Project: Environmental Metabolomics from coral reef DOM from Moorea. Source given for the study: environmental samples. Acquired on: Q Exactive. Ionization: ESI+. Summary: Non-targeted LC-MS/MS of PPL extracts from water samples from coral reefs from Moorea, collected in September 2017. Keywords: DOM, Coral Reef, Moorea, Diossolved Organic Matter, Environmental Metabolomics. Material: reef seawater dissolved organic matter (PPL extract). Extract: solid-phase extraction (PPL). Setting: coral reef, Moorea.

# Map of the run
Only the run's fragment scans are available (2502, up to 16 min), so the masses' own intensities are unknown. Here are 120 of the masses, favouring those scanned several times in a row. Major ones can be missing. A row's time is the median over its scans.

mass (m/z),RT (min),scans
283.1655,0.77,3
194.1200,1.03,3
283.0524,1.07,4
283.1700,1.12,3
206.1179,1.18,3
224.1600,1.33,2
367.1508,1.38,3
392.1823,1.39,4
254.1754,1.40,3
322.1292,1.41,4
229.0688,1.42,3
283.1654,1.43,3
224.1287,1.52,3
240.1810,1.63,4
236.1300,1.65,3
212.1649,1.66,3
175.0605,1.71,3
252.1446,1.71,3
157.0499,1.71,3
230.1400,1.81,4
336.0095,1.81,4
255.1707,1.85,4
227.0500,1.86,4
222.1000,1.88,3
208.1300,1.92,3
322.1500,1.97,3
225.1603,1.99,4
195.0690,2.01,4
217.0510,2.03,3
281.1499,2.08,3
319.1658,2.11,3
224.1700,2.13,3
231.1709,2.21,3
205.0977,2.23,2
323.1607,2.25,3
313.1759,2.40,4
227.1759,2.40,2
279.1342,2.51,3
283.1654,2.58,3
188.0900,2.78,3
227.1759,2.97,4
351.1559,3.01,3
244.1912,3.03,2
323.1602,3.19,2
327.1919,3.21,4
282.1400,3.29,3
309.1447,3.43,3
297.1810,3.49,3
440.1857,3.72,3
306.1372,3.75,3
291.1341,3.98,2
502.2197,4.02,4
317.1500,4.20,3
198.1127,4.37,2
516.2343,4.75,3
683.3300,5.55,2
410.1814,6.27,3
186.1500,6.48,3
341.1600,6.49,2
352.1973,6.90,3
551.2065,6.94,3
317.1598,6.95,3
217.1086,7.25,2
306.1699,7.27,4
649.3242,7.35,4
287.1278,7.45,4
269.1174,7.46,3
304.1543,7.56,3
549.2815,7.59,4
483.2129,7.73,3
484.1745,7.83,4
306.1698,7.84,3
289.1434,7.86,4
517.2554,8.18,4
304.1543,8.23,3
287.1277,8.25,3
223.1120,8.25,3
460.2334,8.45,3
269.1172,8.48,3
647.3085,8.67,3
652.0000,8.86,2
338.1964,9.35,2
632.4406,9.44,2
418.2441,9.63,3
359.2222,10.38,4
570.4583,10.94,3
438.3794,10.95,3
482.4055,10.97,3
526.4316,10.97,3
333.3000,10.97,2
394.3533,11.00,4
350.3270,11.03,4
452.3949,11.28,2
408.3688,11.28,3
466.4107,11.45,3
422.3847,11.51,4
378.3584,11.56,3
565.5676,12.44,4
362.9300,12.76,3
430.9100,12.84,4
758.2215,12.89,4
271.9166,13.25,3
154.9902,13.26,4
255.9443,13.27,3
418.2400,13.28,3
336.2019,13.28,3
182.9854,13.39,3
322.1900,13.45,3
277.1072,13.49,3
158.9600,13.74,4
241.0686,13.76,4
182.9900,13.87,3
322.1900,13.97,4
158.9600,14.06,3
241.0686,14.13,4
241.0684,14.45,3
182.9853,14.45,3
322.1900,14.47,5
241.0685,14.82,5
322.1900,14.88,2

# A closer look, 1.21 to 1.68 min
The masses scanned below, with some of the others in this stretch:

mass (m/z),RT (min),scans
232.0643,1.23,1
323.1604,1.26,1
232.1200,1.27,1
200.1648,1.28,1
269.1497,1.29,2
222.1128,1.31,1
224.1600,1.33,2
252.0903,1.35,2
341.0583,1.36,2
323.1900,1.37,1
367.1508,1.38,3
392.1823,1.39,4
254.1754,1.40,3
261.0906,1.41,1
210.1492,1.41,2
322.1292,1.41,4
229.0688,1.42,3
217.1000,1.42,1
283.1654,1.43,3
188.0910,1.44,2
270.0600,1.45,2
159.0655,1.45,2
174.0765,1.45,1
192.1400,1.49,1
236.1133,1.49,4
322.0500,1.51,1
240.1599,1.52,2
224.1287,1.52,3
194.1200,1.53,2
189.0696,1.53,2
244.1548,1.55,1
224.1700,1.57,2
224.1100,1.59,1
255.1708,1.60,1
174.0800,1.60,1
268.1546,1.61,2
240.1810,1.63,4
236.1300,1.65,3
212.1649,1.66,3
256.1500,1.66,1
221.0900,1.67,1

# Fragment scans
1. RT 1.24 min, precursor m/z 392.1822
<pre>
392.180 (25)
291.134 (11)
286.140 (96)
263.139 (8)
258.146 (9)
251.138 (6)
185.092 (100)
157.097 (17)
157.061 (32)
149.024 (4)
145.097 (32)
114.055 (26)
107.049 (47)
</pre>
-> Candidate ion formulas, none certain: C19H26N3O6+, score 0.76. Top candidate: [M+H]+ of C19H25N3O6. If C19H26N3O6+: peaks explained: 291.134 C15H19N2O4+, 286.140 C12H20N3O5+, 263.139 C14H19N2O3+, 185.092 C8H13N2O3+, 157.097 C7H13N2O2+, 157.061 C6H9N2O3+, 149.024 C8H5O3+, 145.097 C6H13N2O2+, 114.055 C5H8NO2+, 107.049 C7H7O+.

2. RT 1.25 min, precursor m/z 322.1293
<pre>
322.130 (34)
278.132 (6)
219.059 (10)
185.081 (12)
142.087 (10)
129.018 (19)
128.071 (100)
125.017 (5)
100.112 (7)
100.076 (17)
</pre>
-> Tentative composition C16H20NO6+. (p = 0.55).
Peak assignments:
322.130: precursor
185.081: C9H13O4+ loss of C7H7NO2
142.087: C7H12NO2+ loss of C9H8O4
129.018: C5H5O4+ loss of C11H15NO2
128.071: C6H10NO2+ loss of C10H10O4
100.112: C6H14N+
100.076: C5H10NO+

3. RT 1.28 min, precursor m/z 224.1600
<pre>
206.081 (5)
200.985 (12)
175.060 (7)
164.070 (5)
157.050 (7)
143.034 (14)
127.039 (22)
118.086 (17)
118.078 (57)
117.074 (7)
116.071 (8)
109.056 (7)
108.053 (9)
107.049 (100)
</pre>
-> Small ions: 118.086 C5H12NO2+.

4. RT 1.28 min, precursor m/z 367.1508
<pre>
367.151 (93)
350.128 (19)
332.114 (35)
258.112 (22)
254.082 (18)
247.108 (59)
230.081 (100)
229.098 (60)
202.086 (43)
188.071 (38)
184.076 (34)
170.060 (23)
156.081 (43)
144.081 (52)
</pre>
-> Candidate ion formulas, none certain: C17H23N2O7+, score 0.74. Top candidate: [M+H]+ of C17H22N2O7. If C17H23N2O7+: fragment formulas: 332.114 C17H18NO6+, 258.112 C15H16NO3+, 254.082 C15H12NO3+, 247.108 C13H15N2O3+, 230.081 C13H12NO3+, 229.098 C13H13N2O2+, 202.086 C12H12NO2+, 188.071 C11H10NO2+, 184.076 C12H10NO+, 170.060 C11H8NO+, 156.081 C11H10N+, 144.081 C10H10N+. Neutral losses: H2O + NH3 to 332.114.

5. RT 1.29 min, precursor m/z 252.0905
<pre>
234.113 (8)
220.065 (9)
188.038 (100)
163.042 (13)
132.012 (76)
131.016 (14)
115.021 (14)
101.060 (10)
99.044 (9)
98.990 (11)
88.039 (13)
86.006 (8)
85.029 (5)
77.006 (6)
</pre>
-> Ion C9H18NO5S+, likely [M+H]+ of C9H17NO5S; structure open. (p = 0.98). Likely class: Carboxylic acids and derivatives.
Peak assignments:
220.065: C8H14NO4S+ loss of CH4O
188.038: C7H10NO3S+
163.042: C6H11O3S+ loss of C3H7NO2
132.012: C4H6NO2S+ loss of C5H12O3
131.016: C5H7O2S+ loss of C4H11NO3
115.021: C5H7OS+ loss of C4H11NO4
101.060: C5H9O2+ loss of C4H9NO3S
99.044: C5H7O2+ loss of C4H11NO3S
98.990: C4H3OS+
88.039: C3H6NO2+ loss of C6H12O3S
86.006: C3H4NS+ loss of C6H14O5
85.029: C4H5O2+ loss of C5H13NO3S
77.006: C2H5OS+ loss of C7H13NO4

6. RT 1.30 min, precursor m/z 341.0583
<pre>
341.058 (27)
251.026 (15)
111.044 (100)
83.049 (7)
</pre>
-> Small ions: 111.044 C6H7O2+, 83.049 C5H7O+.

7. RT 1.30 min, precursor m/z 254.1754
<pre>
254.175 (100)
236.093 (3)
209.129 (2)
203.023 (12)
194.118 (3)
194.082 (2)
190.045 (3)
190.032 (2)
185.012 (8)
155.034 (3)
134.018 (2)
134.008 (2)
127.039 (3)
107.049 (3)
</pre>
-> Tentative composition C14H24NO3+. A better scan would help confirm this.

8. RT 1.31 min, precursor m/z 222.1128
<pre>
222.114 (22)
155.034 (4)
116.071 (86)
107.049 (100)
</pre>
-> Ion C12H16NO3+, likely [M+H]+ of C12H15NO3; structure open. (p = 0.99).
Peak assignments:
222.114: precursor
116.071: C5H10NO2+ loss of C7H6O
107.049: C7H7O+ loss of C5H9NO2

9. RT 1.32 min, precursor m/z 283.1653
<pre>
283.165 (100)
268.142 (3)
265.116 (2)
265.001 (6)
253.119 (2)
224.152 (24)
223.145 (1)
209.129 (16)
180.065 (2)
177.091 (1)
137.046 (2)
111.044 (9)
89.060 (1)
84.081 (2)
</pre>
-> Tentative composition C14H23N2O4+. (p = 0.55).
Peak assignments:
283.165: precursor
268.142: C13H20N2O4+•
253.119: C12H17N2O4+ loss of C2H6
224.152: C12H20N2O2+•
223.145: C12H19N2O2+ loss of C2H4O2
209.129: C11H17N2O2+ loss of C3H6O2
180.065: C9H10NO3+ loss of C5H13NO
177.091: C11H13O2+ loss of C3H10N2O2
111.044: C6H7O2+ loss of C8H16N2O2
84.081: C5H10N+ loss of C9H13NO4

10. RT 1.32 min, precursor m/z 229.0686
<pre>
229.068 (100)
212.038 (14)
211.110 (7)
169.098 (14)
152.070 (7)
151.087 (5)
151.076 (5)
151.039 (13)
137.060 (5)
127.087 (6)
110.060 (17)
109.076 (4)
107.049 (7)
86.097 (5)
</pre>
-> Small ions: 152.070 C8H10NO2+, 110.060 C6H8NO+, 109.076 C6H9N2+.

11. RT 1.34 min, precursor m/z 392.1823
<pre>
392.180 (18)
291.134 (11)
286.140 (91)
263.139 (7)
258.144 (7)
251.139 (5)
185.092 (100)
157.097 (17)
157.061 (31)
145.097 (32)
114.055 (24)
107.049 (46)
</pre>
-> Candidate ion formulas, none certain: C19H26N3O6+, score 0.83. Top candidate: [M+H]+ of C19H25N3O6. If C19H26N3O6+: assigned ions: 291.134 C15H19N2O4+, 286.140 C12H20N3O5+, 263.139 C14H19N2O3+, 258.144 C11H20N3O4+, 251.139 C13H19N2O3+, 185.092 C8H13N2O3+, 157.097 C7H13N2O2+, 157.061 C6H9N2O3+, 145.097 C6H13N2O2+, 114.055 C5H8NO2+, 107.049 C7H7O+.

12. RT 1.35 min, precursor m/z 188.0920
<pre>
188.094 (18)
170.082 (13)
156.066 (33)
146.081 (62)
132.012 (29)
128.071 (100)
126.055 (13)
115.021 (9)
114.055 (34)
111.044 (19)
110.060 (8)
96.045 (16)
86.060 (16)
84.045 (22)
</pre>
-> The ion is C8H14NO4+. (p = 1.00).
Peak assignments:
188.094: precursor
170.082: C8H12NO3+ loss of H2O
156.066: C7H10NO3+ loss of CH4O
146.081: C6H12NO3+ loss of C2H2O
128.071: C6H10NO2+ loss of C2H4O2
126.055: C6H8NO2+ loss of C2H6O2
114.055: C5H8NO2+ loss of C3H6O2
111.044: C6H7O2+ loss of C2H7NO2
110.060: C6H8NO+ loss of C2H6O3
96.045: C5H6NO+ loss of C3H8O3
86.060: C4H8NO+ loss of C4H6O3
84.045: C4H6NO+ loss of C4H8O3

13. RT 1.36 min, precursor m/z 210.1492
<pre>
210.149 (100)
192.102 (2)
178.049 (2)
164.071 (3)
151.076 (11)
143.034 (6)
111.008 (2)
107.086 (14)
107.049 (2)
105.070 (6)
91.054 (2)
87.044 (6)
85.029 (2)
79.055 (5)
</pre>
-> The ion is C12H20NO2+. (p = 0.98).
Peak assignments:
210.149: precursor
151.076: C9H11O2+ loss of C3H9N
107.086: C8H11+ loss of C4H9NO2
107.049: C7H7O+ loss of C5H13NO
105.070: C8H9+ loss of C4H11NO2
91.054: C7H7+ loss of C5H13NO2
87.044: C4H7O2+ loss of C8H13N
85.029: C4H5O2+ loss of C8H15N
79.055: C6H7+ loss of C6H13NO2

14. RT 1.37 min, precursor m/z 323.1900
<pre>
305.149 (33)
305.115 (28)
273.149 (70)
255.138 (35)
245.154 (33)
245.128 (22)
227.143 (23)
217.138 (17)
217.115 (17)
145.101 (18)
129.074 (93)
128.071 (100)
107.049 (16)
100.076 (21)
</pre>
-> Small ions: 145.101 C11H13+, 107.049 C7H7O+, 100.076 C5H10NO+.

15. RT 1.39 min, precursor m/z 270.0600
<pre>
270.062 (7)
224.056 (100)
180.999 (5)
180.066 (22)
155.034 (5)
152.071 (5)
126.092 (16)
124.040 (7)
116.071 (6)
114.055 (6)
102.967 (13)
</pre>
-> Ion C11H12NO7+, likely [M+H]+ of C11H11NO7; structure open. (p = 0.94).
Peak assignments:
270.062: precursor
224.056: C10H10NO5+ loss of CH2O2
180.066: C9H10NO3+ loss of C2H2O4
155.034: C7H7O4+ loss of C4H5NO3
152.071: C8H10NO2+ loss of C3H2O5
124.040: C6H6NO2+ loss of C5H6O5
114.055: C5H8NO2+ loss of C6H4O5

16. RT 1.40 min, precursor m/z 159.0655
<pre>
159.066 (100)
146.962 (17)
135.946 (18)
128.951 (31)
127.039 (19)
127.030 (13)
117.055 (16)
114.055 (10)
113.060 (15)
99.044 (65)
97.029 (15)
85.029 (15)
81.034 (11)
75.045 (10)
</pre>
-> The ion is C7H11O4+. Possibly formed in the source. (p = 0.97).
Peak assignments:
159.066: precursor
127.039: C6H7O3+ loss of CH4O
117.055: C5H9O3+ loss of C2H2O
113.060: C6H9O2+ loss of CH2O2
99.044: C5H7O2+ loss of C2H4O2
97.029: C5H5O2+ loss of C2H6O2
85.029: C4H5O2+ loss of C3H6O2
81.034: C5H5O+ loss of C2H6O3
75.045: C3H7O2+ loss of C4H4O2

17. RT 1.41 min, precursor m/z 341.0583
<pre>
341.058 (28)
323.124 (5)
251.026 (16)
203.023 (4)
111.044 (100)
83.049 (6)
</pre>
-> Small ions: 111.044 C6H7O2+, 83.049 C5H7O+.

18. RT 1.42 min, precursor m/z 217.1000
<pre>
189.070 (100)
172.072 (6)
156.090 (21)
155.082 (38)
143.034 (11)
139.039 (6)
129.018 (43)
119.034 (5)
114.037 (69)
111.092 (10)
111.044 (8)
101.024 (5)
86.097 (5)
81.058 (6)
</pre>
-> Neutral losses: C2H4 to 189.070. Small ions: 155.082 C7H11N2O2+, 111.092 C6H11N2+, 111.044 C6H7O2+.

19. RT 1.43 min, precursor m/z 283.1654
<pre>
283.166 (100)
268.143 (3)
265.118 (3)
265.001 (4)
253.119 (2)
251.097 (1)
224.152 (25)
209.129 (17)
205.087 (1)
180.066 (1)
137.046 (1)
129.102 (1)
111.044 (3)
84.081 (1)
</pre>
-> Tentative composition C14H23N2O4+. (p = 0.55).
Peak assignments:
283.166: precursor
268.143: C13H20N2O4+•
253.119: C12H17N2O4+ loss of C2H6
224.152: C12H20N2O2+•
209.129: C11H17N2O2+ loss of C3H6O2
205.087: C12H13O3+
180.066: C9H10NO3+ loss of C5H13NO
129.102: C6H13N2O+ loss of C8H10O3
111.044: C6H7O2+ loss of C8H16N2O2
84.081: C5H10N+ loss of C9H13NO4

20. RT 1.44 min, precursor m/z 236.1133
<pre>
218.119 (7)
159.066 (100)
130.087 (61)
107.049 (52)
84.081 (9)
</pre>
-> The ion is C9H18NO6+. (p = 1.00).
Peak assignments:
159.066: C7H11O4+ loss of C2H7NO2
107.049: C7H7O+

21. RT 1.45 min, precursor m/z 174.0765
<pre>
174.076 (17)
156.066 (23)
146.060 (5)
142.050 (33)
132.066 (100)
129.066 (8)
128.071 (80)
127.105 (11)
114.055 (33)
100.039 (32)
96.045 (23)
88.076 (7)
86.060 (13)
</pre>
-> The ion is C7H12NO4+. (p = 1.00).
Peak assignments:
174.076: precursor
156.066: C7H10NO3+ loss of H2O
142.050: C6H8NO3+ loss of CH4O
132.066: C5H10NO3+ loss of C2H2O
128.071: C6H10NO2+ loss of CH2O2
114.055: C5H8NO2+ loss of C2H4O2
100.039: C4H6NO2+ loss of C3H6O2
96.045: C5H6NO+ loss of C2H6O3
88.076: C4H10NO+ loss of C3H2O3
86.060: C4H8NO+ loss of C3H4O3

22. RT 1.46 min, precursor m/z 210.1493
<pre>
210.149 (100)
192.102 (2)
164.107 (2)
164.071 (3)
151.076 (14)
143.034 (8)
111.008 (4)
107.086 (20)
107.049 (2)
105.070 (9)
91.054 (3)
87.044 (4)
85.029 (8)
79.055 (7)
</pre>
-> The ion is C12H20NO2+. (p = 0.98).
Peak assignments:
210.149: precursor
164.107: C10H14NO+ loss of C2H6O
151.076: C9H11O2+ loss of C3H9N
107.086: C8H11+ loss of C4H9NO2
107.049: C7H7O+ loss of C5H13NO
105.070: C8H9+ loss of C4H11NO2
91.054: C7H7+ loss of C5H13NO2
87.044: C4H7O2+ loss of C8H13N
85.029: C4H5O2+ loss of C8H15N
79.055: C6H7+ loss of C6H13NO2

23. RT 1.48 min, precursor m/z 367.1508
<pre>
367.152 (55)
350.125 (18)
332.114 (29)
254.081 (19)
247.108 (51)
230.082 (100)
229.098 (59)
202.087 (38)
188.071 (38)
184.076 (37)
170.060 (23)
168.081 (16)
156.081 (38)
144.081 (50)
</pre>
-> Candidate ion formulas, none certain: C17H23N2O7+, score 0.85. Top candidate: [M+H]+ of C17H22N2O7. If C17H23N2O7+: fragments: 350.125 C17H20NO7+, 332.114 C17H18NO6+, 254.081 C15H12NO3+, 247.108 C13H15N2O3+, 230.082 C13H12NO3+, 229.098 C13H13N2O2+, 202.087 C12H12NO2+, 188.071 C11H10NO2+, 184.076 C12H10NO+, 170.060 C11H8NO+, 168.081 C12H10N+, 156.081 C11H10N+, 144.081 C10H10N+. Neutral losses: NH3 to 350.125, H2O + NH3 to 332.114.

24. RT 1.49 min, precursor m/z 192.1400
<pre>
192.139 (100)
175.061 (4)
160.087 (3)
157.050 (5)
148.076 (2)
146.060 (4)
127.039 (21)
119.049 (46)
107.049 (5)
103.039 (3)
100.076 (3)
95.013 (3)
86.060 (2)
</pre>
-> The ion is C12H18NO+. (p = 0.92).
Peak assignments:
192.139: precursor
148.076: C9H10NO+ loss of C3H8
119.049: C8H7O+ loss of C4H11N
107.049: C7H7O+ loss of C5H11N
100.076: C5H10NO+ loss of C7H8
86.060: C4H8NO+ loss of C8H10

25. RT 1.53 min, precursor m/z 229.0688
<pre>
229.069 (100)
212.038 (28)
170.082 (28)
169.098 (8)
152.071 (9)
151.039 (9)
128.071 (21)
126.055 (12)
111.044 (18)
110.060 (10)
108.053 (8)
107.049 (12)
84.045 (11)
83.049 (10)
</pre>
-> Small ions: 152.071 C8H10NO2+, 126.055 C6H8NO2+, 110.060 C6H8NO+, 84.045 C4H6NO+, 83.049 C5H7O+.

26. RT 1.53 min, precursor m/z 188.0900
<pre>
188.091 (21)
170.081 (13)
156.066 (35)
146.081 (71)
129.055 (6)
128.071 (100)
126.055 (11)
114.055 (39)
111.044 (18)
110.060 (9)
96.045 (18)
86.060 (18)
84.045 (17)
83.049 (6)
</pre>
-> Ion C8H14NO4+, likely [M+H]+ of C8H13NO4; structure open. (p = 0.88).
Peak assignments:
188.091: precursor
170.081: C8H12NO3+ loss of H2O
156.066: C7H10NO3+ loss of CH4O
146.081: C6H12NO3+ loss of C2H2O
129.055: C6H9O3+ loss of C2H5NO
128.071: C6H10NO2+ loss of C2H4O2
126.055: C6H8NO2+ loss of C2H6O2
114.055: C5H8NO2+ loss of C3H6O2
111.044: C6H7O2+ loss of C2H7NO2
110.060: C6H8NO+ loss of C2H6O3
96.045: C5H6NO+ loss of C3H8O3
86.060: C4H8NO+ loss of C4H6O3
84.045: C4H6NO+ loss of C4H8O3
83.049: C5H7O+ loss of C3H7NO3

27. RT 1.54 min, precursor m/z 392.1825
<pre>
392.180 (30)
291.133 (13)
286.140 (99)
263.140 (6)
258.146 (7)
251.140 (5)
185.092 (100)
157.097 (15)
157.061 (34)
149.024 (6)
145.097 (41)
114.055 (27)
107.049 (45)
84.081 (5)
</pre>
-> Candidate ion formulas, none certain: C19H26N3O6+, score 0.33. Small ions: 157.097 C7H13N2O2+, 157.061 C6H9N2O3+, 145.097 C6H13N2O2+, 114.055 C5H8NO2+, 107.049 C7H7O+.

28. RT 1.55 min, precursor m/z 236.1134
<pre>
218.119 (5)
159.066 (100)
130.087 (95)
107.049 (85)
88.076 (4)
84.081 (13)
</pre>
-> The ion is C9H18NO6+. (p = 1.00).
Peak assignments:
159.066: C7H11O4+ loss of C2H7NO2
107.049: C7H7O+

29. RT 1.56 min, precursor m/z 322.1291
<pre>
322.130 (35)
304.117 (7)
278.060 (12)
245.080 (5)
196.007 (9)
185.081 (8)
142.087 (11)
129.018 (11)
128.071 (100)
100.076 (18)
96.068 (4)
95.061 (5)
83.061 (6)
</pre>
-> Tentative composition C16H20NO6+. (p = 0.55).
Peak assignments:
322.130: precursor
304.117: C16H18NO5+ loss of H2O
245.080: C14H13O4+ loss of C2H7NO2
185.081: C9H13O4+ loss of C7H7NO2
142.087: C7H12NO2+ loss of C9H8O4
129.018: C5H5O4+ loss of C11H15NO2
128.071: C6H10NO2+ loss of C10H10O4
100.076: C5H10NO+

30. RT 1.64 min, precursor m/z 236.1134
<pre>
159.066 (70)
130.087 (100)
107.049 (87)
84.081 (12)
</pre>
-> The ion is C9H18NO6+. (p = 1.00).
Peak assignments:
159.066: C7H11O4+ loss of C2H7NO2
107.049: C7H7O+

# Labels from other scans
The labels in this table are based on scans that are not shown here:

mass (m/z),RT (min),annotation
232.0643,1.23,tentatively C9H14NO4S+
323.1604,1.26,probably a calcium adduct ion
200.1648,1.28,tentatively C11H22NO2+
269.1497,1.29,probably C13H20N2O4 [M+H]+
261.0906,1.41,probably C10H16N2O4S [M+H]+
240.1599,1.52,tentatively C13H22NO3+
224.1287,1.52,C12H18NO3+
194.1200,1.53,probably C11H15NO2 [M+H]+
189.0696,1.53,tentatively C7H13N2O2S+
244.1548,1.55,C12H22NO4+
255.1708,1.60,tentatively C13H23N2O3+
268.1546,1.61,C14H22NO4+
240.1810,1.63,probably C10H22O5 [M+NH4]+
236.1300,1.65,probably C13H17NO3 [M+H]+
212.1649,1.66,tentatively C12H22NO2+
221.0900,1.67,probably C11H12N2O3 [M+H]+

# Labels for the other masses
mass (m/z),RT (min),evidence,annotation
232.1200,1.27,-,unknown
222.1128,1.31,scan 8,probably C12H15NO3 [M+H]+
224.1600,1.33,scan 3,unknown
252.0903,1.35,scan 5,probably C9H17NO5S [M+H]+
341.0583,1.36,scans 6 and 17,unknown
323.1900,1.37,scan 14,unknown
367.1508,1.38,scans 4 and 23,unknown
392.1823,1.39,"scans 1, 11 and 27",unknown
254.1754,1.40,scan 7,tentatively C14H24NO3+
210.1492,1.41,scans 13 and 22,C12H20NO2+
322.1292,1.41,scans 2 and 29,tentatively C16H20NO6+
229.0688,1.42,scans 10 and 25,unknown
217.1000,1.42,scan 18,unknown
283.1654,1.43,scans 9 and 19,tentatively C14H23N2O4+
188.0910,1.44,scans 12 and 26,probably C8H13NO4 [M+H]+
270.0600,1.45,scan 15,probably C11H11NO7 [M+H]+
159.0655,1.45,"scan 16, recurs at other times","C7H11O4+ (perhaps background, or a peak's tail)"
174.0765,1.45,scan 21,C7H12NO4+
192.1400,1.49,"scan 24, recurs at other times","C12H18NO+ (perhaps background, or a peak's tail)"
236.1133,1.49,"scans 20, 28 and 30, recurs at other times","C9H18NO6+ (perhaps background, or a peak's tail)"
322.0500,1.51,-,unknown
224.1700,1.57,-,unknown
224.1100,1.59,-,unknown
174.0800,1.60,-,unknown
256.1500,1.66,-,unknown